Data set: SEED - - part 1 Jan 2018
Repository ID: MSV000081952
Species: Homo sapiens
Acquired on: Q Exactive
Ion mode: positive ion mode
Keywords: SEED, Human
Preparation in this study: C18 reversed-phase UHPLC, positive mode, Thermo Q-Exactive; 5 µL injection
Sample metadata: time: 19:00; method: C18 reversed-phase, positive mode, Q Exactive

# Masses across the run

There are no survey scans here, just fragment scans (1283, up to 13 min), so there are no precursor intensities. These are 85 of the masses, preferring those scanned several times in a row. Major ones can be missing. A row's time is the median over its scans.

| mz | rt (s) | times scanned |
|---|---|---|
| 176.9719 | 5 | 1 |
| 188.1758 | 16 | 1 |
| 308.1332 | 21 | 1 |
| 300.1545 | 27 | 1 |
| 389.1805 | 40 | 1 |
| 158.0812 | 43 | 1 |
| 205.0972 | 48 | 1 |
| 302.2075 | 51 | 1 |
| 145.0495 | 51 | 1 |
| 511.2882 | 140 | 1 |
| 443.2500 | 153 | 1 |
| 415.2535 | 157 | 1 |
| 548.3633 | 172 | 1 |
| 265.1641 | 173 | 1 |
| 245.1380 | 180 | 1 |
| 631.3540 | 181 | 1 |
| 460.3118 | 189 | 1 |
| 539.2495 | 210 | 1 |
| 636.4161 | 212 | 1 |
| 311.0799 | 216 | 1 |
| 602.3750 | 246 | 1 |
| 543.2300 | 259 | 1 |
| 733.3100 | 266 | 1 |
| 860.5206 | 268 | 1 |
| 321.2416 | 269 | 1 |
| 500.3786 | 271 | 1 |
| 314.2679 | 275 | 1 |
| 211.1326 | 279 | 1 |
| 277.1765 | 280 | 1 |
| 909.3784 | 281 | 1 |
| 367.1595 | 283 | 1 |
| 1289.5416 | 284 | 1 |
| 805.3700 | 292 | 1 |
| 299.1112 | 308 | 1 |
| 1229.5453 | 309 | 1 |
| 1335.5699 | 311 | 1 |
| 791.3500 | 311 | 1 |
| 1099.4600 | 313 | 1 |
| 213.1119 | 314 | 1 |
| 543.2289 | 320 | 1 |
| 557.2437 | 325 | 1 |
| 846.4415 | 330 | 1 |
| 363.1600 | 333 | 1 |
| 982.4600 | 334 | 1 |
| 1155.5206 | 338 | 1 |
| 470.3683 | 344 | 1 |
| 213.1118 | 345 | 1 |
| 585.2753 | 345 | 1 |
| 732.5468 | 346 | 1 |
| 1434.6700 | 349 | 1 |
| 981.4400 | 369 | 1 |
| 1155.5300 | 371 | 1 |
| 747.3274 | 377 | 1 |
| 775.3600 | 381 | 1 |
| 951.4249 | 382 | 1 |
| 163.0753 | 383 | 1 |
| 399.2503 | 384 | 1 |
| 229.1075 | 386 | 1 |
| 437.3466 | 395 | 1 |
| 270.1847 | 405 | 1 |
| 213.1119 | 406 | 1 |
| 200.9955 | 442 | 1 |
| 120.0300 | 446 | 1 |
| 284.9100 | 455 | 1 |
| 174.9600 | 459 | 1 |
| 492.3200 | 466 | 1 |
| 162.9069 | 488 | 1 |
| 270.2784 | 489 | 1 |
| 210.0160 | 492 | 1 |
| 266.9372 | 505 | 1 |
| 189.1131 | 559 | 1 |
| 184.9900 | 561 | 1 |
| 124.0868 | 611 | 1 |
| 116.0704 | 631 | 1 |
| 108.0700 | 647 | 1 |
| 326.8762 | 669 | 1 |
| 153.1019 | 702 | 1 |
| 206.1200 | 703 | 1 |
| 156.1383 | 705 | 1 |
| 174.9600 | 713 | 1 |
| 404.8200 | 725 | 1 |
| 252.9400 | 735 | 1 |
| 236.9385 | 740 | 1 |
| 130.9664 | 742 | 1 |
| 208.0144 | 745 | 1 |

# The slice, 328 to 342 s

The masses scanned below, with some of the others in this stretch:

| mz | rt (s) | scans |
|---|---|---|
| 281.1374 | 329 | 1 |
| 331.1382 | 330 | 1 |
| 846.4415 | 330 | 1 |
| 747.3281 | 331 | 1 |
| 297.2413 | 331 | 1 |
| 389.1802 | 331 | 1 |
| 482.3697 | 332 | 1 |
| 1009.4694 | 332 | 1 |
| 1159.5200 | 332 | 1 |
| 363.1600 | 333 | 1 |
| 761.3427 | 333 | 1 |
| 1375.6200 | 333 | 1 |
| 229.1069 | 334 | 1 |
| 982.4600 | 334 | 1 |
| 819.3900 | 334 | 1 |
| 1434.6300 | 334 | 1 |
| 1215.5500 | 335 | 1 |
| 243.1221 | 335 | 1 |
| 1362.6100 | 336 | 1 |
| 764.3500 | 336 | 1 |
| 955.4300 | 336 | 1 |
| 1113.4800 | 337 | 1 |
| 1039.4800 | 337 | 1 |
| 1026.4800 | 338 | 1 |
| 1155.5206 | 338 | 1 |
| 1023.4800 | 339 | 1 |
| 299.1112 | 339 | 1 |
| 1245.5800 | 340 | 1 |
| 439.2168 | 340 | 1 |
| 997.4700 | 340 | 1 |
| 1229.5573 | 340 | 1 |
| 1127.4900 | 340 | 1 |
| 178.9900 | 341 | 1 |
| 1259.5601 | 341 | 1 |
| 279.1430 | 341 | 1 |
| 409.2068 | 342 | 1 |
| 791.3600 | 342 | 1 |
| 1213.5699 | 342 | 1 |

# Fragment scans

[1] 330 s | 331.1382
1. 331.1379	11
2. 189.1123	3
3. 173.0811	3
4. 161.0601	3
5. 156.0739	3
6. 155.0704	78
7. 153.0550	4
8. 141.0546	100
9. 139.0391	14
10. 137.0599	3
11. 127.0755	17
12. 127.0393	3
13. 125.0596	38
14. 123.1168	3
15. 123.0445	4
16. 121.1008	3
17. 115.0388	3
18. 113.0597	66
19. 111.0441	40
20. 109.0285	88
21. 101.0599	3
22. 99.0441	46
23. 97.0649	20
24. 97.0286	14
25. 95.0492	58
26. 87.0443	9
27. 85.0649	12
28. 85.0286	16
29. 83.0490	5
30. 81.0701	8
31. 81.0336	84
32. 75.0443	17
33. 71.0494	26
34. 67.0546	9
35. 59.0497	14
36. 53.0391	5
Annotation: Ion formula probably C15H23O8+.
Peak assignments:
- 53.0391: C4H5+
- 59.0497: C3H7O+
- 67.0546: C5H7+
- 71.0494: C4H7O+
- 75.0443: C3H7O2+
- 81.0336: C5H5O+
- 81.0701: C6H9+
- 83.0490: C5H7O+
- 85.0286: C4H5O2+
- 85.0649: C5H9O+
- 87.0443: C4H7O2+
- 95.0492: C6H7O+
- 97.0286: C5H5O2+
- 97.0649: C6H9O+
- 99.0441: C5H7O2+
- 109.0285: C6H5O2+
- 111.0441: C6H7O2+
- 113.0597: C6H9O2+
- 123.0445: C7H7O2+
- 125.0596: C7H9O2+
- 127.0755: C7H11O2+
- 139.0391: C7H7O3+
- 141.0546: C7H9O3+
- 155.0704: C8H11O3+
- 331.1379: C15H23O8+ precursor

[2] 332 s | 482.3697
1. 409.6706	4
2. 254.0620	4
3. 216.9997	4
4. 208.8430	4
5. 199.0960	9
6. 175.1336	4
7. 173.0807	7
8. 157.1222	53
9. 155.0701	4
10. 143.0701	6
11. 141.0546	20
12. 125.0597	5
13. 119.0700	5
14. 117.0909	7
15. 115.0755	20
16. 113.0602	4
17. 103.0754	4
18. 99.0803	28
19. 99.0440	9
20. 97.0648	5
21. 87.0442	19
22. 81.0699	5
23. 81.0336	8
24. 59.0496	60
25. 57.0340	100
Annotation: Ion C24H52NO8+, likely [M+NH4]+ of C24H48O8; structure open.
Peak assignments:
- 57.0340: C3H5O+
- 59.0496: C3H7O+
- 81.0336: C5H5O+
- 81.0699: C6H9+
- 87.0442: C4H7O2+
- 97.0648: C6H9O+
- 99.0440: C5H7O2+
- 99.0803: C6H11O+
- 103.0754: C5H11O2+
- 113.0602: C6H9O2+
- 115.0755: C6H11O2+
- 117.0909: C6H13O2+
- 119.0700: C5H11O3+
- 125.0597: C7H9O2+
- 141.0546: C7H9O3+
- 143.0701: C7H11O3+
- 157.1222: C9H17O2+
- 173.0807: C8H13O4+
- 199.0960: C10H15O4+
Ranked candidates for C24H48O8 [M+NH4]+:
- C=CCOCC(C)OCC(C)OCC(C)OCC(C)OCC(C)OCC(C)OCC(C)O (in silico), p=14%
- C=CCOC(C)COC(C)COC(C)COC(C)COC(C)COC(C)COC(C)CO (in silico), p=4%
- 1,5,9,13,17,21,25,29-octaoxacyclodotriacontane, C1COCCCOCCCOCCCOCCCOCCCOCCCOCCCOC1, p=4%
- not listed, p=78%

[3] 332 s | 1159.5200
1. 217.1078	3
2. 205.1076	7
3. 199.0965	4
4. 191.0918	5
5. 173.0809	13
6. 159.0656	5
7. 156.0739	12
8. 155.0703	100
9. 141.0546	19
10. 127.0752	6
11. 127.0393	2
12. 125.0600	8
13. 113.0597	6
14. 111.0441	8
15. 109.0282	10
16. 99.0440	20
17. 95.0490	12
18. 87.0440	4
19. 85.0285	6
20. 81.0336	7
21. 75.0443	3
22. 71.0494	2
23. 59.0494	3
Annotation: Low-mass fragments fit 155.0703 C8H11O3+, 141.0546 C7H9O3+, 127.0752 C7H11O2+, 125.0600 C7H9O2+, 113.0597 C6H9O2+, 111.0441 C6H7O2+, 99.0440 C5H7O2+, 95.0490 C6H7O+, 85.0285 C4H5O2+, 81.0336 C5H5O+.

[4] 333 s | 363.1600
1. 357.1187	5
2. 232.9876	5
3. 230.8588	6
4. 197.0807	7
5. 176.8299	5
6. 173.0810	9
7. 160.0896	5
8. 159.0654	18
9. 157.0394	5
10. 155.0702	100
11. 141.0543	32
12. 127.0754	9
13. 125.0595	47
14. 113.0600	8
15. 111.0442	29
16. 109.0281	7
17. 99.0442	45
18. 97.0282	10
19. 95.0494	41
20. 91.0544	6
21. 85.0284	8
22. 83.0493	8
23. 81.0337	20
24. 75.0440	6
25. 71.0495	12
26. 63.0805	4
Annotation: Low-mass fragments fit 155.0702 C8H11O3+, 127.0754 C7H11O2+, 113.0600 C6H9O2+, 111.0442 C6H7O2+, 99.0442 C5H7O2+, 97.0282 C5H5O2+, 95.0494 C6H7O+, 91.0544 C7H7+, 85.0284 C4H5O2+, 83.0493 C5H7O+, 81.0337 C5H5O+, 75.0440 C3H7O2+, 71.0495 C4H7O+. Formula candidates: C23H23O4+ 0.35.

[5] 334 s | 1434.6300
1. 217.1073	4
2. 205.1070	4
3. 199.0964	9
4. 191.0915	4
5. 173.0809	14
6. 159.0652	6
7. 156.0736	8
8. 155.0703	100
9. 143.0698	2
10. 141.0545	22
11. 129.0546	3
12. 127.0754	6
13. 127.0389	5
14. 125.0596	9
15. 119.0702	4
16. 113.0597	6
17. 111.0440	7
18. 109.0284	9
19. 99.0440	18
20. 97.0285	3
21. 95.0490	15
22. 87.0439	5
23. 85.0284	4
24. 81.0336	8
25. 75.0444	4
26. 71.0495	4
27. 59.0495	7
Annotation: Low-mass fragments fit 155.0703 C8H11O3+, 141.0545 C7H9O3+, 127.0754 C7H11O2+, 127.0389 C6H7O3+, 125.0596 C7H9O2+, 113.0597 C6H9O2+, 111.0440 C6H7O2+, 109.0284 C6H5O2+, 99.0440 C5H7O2+, 95.0490 C6H7O+, 81.0336 C5H5O+, 59.0495 C3H7O+.

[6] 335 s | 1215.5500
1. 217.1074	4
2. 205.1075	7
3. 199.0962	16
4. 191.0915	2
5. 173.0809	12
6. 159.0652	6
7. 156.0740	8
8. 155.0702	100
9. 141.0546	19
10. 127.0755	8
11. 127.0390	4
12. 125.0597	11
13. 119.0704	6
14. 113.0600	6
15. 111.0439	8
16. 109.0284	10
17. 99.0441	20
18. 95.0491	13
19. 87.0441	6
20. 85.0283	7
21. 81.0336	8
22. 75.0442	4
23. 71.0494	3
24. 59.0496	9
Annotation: Low-mass fragments fit 155.0702 C8H11O3+, 141.0546 C7H9O3+, 127.0755 C7H11O2+, 125.0597 C7H9O2+, 119.0704 C5H11O3+, 113.0600 C6H9O2+, 111.0439 C6H7O2+, 109.0284 C6H5O2+, 99.0441 C5H7O2+, 95.0491 C6H7O+, 87.0441 C4H7O2+, 85.0283 C4H5O2+, 81.0336 C5H5O+, 59.0496 C3H7O+.

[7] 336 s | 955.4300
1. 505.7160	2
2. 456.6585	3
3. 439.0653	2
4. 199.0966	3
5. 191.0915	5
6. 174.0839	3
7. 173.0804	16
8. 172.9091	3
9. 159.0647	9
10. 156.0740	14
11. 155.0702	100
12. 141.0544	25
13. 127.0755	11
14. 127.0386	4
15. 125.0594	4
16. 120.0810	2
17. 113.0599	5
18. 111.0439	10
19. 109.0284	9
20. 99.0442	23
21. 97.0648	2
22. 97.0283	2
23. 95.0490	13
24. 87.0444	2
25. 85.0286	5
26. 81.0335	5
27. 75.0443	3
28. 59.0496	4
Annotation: Low-mass fragments fit 155.0702 C8H11O3+, 141.0544 C7H9O3+, 127.0755 C7H11O2+, 111.0439 C6H7O2+, 109.0284 C6H5O2+, 99.0442 C5H7O2+, 95.0490 C6H7O+.

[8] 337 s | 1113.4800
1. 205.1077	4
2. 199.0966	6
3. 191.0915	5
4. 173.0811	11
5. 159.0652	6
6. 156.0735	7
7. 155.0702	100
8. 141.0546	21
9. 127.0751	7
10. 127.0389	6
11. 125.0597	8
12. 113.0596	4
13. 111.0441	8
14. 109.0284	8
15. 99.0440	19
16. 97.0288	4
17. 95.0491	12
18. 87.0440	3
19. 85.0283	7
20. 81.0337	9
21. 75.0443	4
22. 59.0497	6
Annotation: Ion formula probably C46H81O30+. This ion alone may not settle the call.
Peak assignments:
- 59.0497: C3H7O+
- 75.0443: C3H7O2+
- 81.0337: C5H5O+
- 85.0283: C4H5O2+
- 95.0491: C6H7O+
- 99.0440: C5H7O2+
- 109.0284: C6H5O2+
- 111.0441: C6H7O2+
- 113.0596: C6H9O2+
- 125.0597: C7H9O2+
- 127.0389: C6H7O3+
- 127.0751: C7H11O2+
- 141.0546: C7H9O3+
- 155.0702: C8H11O3+
- 159.0652: C7H11O4+
- 173.0811: C8H13O4+
- 191.0915: C8H15O5+
- 199.0966: C10H15O4+

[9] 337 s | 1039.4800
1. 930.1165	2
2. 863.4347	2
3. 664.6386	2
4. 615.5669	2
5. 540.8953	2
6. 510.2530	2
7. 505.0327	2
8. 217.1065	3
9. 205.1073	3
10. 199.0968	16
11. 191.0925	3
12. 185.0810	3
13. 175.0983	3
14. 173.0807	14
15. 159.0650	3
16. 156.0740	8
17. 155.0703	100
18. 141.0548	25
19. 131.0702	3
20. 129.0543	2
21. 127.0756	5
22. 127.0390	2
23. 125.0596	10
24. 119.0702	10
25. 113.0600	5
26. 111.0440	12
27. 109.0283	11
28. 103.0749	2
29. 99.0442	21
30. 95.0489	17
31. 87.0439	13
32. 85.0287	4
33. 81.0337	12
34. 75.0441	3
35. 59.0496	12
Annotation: Low-mass fragments fit 155.0703 C8H11O3+, 141.0548 C7H9O3+, 125.0596 C7H9O2+, 119.0702 C5H11O3+, 111.0440 C6H7O2+, 109.0283 C6H5O2+, 99.0442 C5H7O2+, 87.0439 C4H7O2+, 81.0337 C5H5O+, 59.0496 C3H7O+.

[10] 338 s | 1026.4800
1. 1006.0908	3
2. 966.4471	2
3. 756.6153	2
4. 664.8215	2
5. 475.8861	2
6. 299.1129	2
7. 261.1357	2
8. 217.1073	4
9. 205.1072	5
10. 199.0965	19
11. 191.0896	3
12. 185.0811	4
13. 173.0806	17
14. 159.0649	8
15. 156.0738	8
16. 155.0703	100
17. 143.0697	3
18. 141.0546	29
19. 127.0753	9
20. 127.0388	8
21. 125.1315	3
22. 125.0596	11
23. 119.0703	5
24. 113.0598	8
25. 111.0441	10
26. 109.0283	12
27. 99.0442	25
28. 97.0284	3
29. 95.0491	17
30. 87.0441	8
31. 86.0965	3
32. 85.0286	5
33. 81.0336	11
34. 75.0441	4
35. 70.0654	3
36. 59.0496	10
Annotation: Low-mass fragments fit 155.0703 C8H11O3+, 141.0546 C7H9O3+, 127.0753 C7H11O2+, 127.0388 C6H7O3+, 125.0596 C7H9O2+, 113.0598 C6H9O2+, 111.0441 C6H7O2+, 109.0283 C6H5O2+, 99.0442 C5H7O2+, 95.0491 C6H7O+, 87.0441 C4H7O2+, 81.0336 C5H5O+, 59.0496 C3H7O+.

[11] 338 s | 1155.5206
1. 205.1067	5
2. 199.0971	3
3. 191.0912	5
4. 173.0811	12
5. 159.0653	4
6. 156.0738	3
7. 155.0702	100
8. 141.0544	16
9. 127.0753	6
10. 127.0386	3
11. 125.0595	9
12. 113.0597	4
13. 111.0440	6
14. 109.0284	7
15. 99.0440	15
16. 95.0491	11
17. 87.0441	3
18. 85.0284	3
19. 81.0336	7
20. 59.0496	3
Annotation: Low-mass fragments fit 155.0702 C8H11O3+, 141.0544 C7H9O3+, 127.0753 C7H11O2+, 111.0440 C6H7O2+, 109.0284 C6H5O2+, 99.0440 C5H7O2+, 95.0491 C6H7O+, 81.0336 C5H5O+.

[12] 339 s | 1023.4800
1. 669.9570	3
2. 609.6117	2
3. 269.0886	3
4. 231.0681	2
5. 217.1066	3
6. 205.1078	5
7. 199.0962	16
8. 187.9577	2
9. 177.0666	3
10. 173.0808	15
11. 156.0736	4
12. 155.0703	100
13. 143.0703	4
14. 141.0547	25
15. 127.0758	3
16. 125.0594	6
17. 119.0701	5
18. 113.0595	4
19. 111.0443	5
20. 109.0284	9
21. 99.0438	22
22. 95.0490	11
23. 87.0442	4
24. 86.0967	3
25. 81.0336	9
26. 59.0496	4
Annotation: Low-mass fragments fit 155.0703 C8H11O3+, 141.0547 C7H9O3+, 119.0701 C5H11O3+, 111.0443 C6H7O2+, 109.0284 C6H5O2+, 95.0490 C6H7O+, 81.0336 C5H5O+.

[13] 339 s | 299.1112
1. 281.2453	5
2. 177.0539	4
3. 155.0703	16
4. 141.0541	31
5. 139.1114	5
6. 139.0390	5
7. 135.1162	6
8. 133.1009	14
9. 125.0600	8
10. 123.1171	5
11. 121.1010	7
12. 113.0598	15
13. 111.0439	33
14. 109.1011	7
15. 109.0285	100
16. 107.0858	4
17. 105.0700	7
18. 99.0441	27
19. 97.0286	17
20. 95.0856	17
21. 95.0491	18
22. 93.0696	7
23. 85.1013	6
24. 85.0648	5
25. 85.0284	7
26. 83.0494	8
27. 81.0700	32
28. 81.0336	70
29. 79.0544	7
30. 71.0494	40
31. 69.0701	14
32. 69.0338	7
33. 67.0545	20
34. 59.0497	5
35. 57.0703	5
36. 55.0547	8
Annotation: Ion formula probably C14H19O7+.
Peak assignments:
- 55.0547: C4H7+
- 57.0703: C4H9+
- 59.0497: C3H7O+
- 67.0545: C5H7+
- 69.0338: C4H5O+
- 69.0701: C5H9+
- 71.0494: C4H7O+
- 79.0544: C6H7+
- 81.0336: C5H5O+
- 81.0700: C6H9+
- 83.0494: C5H7O+
- 85.0284: C4H5O2+
- 85.0648: C5H9O+
- 85.1013: C6H13+
- 93.0696: C7H9+
- 95.0491: C6H7O+
- 95.0856: C7H11+
- 97.0286: C5H5O2+
- 99.0441: C5H7O2+
- 105.0700: C8H9+
- 107.0858: C8H11+
- 109.0285: C6H5O2+
- 109.1011: C8H13+
- 111.0439: C6H7O2+
- 113.0598: C6H9O2+
- 121.1010: C9H13+
- 123.1171: C9H15+
- 125.0600: C7H9O2+
- 133.1009: C10H13+
- 135.1162: C10H15+
- 139.0390: C7H7O3+
- 139.1114: C9H15O+
- 141.0541: C7H9O3+
- 155.0703: C8H11O3+
- 177.0539: C10H9O3+

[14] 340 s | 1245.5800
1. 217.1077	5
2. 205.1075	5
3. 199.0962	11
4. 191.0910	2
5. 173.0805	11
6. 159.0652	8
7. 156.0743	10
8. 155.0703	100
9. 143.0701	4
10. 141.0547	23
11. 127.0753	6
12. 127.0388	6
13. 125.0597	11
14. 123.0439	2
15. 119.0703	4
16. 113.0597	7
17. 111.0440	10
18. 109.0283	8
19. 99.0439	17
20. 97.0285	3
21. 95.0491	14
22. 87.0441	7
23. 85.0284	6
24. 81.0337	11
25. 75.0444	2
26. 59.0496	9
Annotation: Low-mass fragments fit 155.0703 C8H11O3+, 141.0547 C7H9O3+, 127.0753 C7H11O2+, 127.0388 C6H7O3+, 125.0597 C7H9O2+, 113.0597 C6H9O2+, 111.0440 C6H7O2+, 109.0283 C6H5O2+, 99.0439 C5H7O2+, 95.0491 C6H7O+, 87.0441 C4H7O2+, 85.0284 C4H5O2+, 81.0337 C5H5O+, 59.0496 C3H7O+.

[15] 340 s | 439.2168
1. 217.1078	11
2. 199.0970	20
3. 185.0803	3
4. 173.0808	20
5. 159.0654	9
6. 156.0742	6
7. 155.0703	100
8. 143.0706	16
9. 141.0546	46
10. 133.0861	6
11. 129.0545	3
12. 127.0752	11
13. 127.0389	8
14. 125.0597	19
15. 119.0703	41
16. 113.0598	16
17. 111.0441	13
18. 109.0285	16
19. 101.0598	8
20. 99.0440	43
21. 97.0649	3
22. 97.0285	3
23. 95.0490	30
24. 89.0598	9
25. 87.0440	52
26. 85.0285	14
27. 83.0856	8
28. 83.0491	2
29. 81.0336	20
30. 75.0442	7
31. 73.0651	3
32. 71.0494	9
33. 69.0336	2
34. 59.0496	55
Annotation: Ion formula probably C19H35O11+.
Peak assignments:
- 59.0496: C3H7O+
- 71.0494: C4H7O+
- 75.0442: C3H7O2+
- 81.0336: C5H5O+
- 83.0856: C6H11+
- 85.0285: C4H5O2+
- 87.0440: C4H7O2+
- 89.0598: C4H9O2+
- 95.0490: C6H7O+
- 99.0440: C5H7O2+
- 101.0598: C5H9O2+
- 109.0285: C6H5O2+
- 111.0441: C6H7O2+
- 113.0598: C6H9O2+
- 119.0703: C5H11O3+
- 125.0597: C7H9O2+
- 127.0389: C6H7O3+
- 127.0752: C7H11O2+
- 133.0861: C6H13O3+
- 141.0546: C7H9O3+
- 143.0706: C7H11O3+
- 155.0703: C8H11O3+
- 159.0654: C7H11O4+
- 173.0808: C8H13O4+
- 199.0970: C10H15O4+
- 217.1078: C10H17O5+

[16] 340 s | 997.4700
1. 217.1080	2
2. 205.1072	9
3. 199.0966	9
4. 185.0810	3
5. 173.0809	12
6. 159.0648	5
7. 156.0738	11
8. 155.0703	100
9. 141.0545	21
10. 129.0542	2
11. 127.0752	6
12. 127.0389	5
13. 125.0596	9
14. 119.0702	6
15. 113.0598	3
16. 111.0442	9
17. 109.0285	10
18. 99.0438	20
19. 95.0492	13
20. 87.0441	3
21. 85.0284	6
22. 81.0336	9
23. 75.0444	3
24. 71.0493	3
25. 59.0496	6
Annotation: Low-mass fragments fit 155.0703 C8H11O3+, 141.0545 C7H9O3+, 127.0752 C7H11O2+, 127.0389 C6H7O3+, 125.0596 C7H9O2+, 119.0702 C5H11O3+, 111.0442 C6H7O2+, 109.0285 C6H5O2+, 95.0492 C6H7O+, 85.0284 C4H5O2+, 81.0336 C5H5O+, 59.0496 C3H7O+.

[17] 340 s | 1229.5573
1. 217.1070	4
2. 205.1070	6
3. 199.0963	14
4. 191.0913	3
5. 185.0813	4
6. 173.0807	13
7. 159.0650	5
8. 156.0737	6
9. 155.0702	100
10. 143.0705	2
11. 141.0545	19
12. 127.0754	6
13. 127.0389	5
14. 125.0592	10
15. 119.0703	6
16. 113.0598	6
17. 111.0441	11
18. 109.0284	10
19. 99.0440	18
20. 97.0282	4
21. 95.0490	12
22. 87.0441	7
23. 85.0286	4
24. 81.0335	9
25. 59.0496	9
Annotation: Low-mass fragments fit 155.0702 C8H11O3+, 141.0545 C7H9O3+, 127.0754 C7H11O2+, 119.0703 C5H11O3+, 113.0598 C6H9O2+, 111.0441 C6H7O2+, 109.0284 C6H5O2+, 99.0440 C5H7O2+, 95.0490 C6H7O+, 87.0441 C4H7O2+, 81.0335 C5H5O+, 59.0496 C3H7O+.

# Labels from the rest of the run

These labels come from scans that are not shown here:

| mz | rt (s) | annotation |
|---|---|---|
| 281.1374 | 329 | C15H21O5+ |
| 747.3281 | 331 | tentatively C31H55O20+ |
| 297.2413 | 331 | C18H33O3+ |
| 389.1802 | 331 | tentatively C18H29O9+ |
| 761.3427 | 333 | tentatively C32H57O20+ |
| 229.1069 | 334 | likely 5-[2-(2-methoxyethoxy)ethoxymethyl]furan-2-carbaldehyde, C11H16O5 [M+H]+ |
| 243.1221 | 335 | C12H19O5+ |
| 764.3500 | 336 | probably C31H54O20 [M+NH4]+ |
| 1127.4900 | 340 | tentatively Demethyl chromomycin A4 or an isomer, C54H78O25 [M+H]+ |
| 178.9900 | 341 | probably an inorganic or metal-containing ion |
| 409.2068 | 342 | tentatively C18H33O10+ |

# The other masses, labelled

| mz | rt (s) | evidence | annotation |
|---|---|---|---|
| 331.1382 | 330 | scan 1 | tentatively C15H23O8+ |
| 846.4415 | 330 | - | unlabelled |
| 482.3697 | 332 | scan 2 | probably C24H48O8 [M+NH4]+ |
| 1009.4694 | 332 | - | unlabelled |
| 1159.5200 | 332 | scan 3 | unlabelled |
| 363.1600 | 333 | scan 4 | unlabelled |
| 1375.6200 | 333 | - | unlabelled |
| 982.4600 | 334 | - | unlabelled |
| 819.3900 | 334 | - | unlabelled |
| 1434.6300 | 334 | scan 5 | unlabelled |
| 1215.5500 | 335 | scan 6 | unlabelled |
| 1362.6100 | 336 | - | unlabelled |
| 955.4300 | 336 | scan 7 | unlabelled |
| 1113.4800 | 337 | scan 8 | tentatively C46H81O30+ |
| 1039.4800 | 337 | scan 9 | unlabelled |
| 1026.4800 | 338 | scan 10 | unlabelled |
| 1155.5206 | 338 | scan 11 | unlabelled |
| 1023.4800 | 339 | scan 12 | unlabelled |
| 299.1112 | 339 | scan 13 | tentatively C14H19O7+ |
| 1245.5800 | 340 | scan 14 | unlabelled |
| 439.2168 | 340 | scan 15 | tentatively C19H35O11+ |
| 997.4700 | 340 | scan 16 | unlabelled |
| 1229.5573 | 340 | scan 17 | unlabelled |
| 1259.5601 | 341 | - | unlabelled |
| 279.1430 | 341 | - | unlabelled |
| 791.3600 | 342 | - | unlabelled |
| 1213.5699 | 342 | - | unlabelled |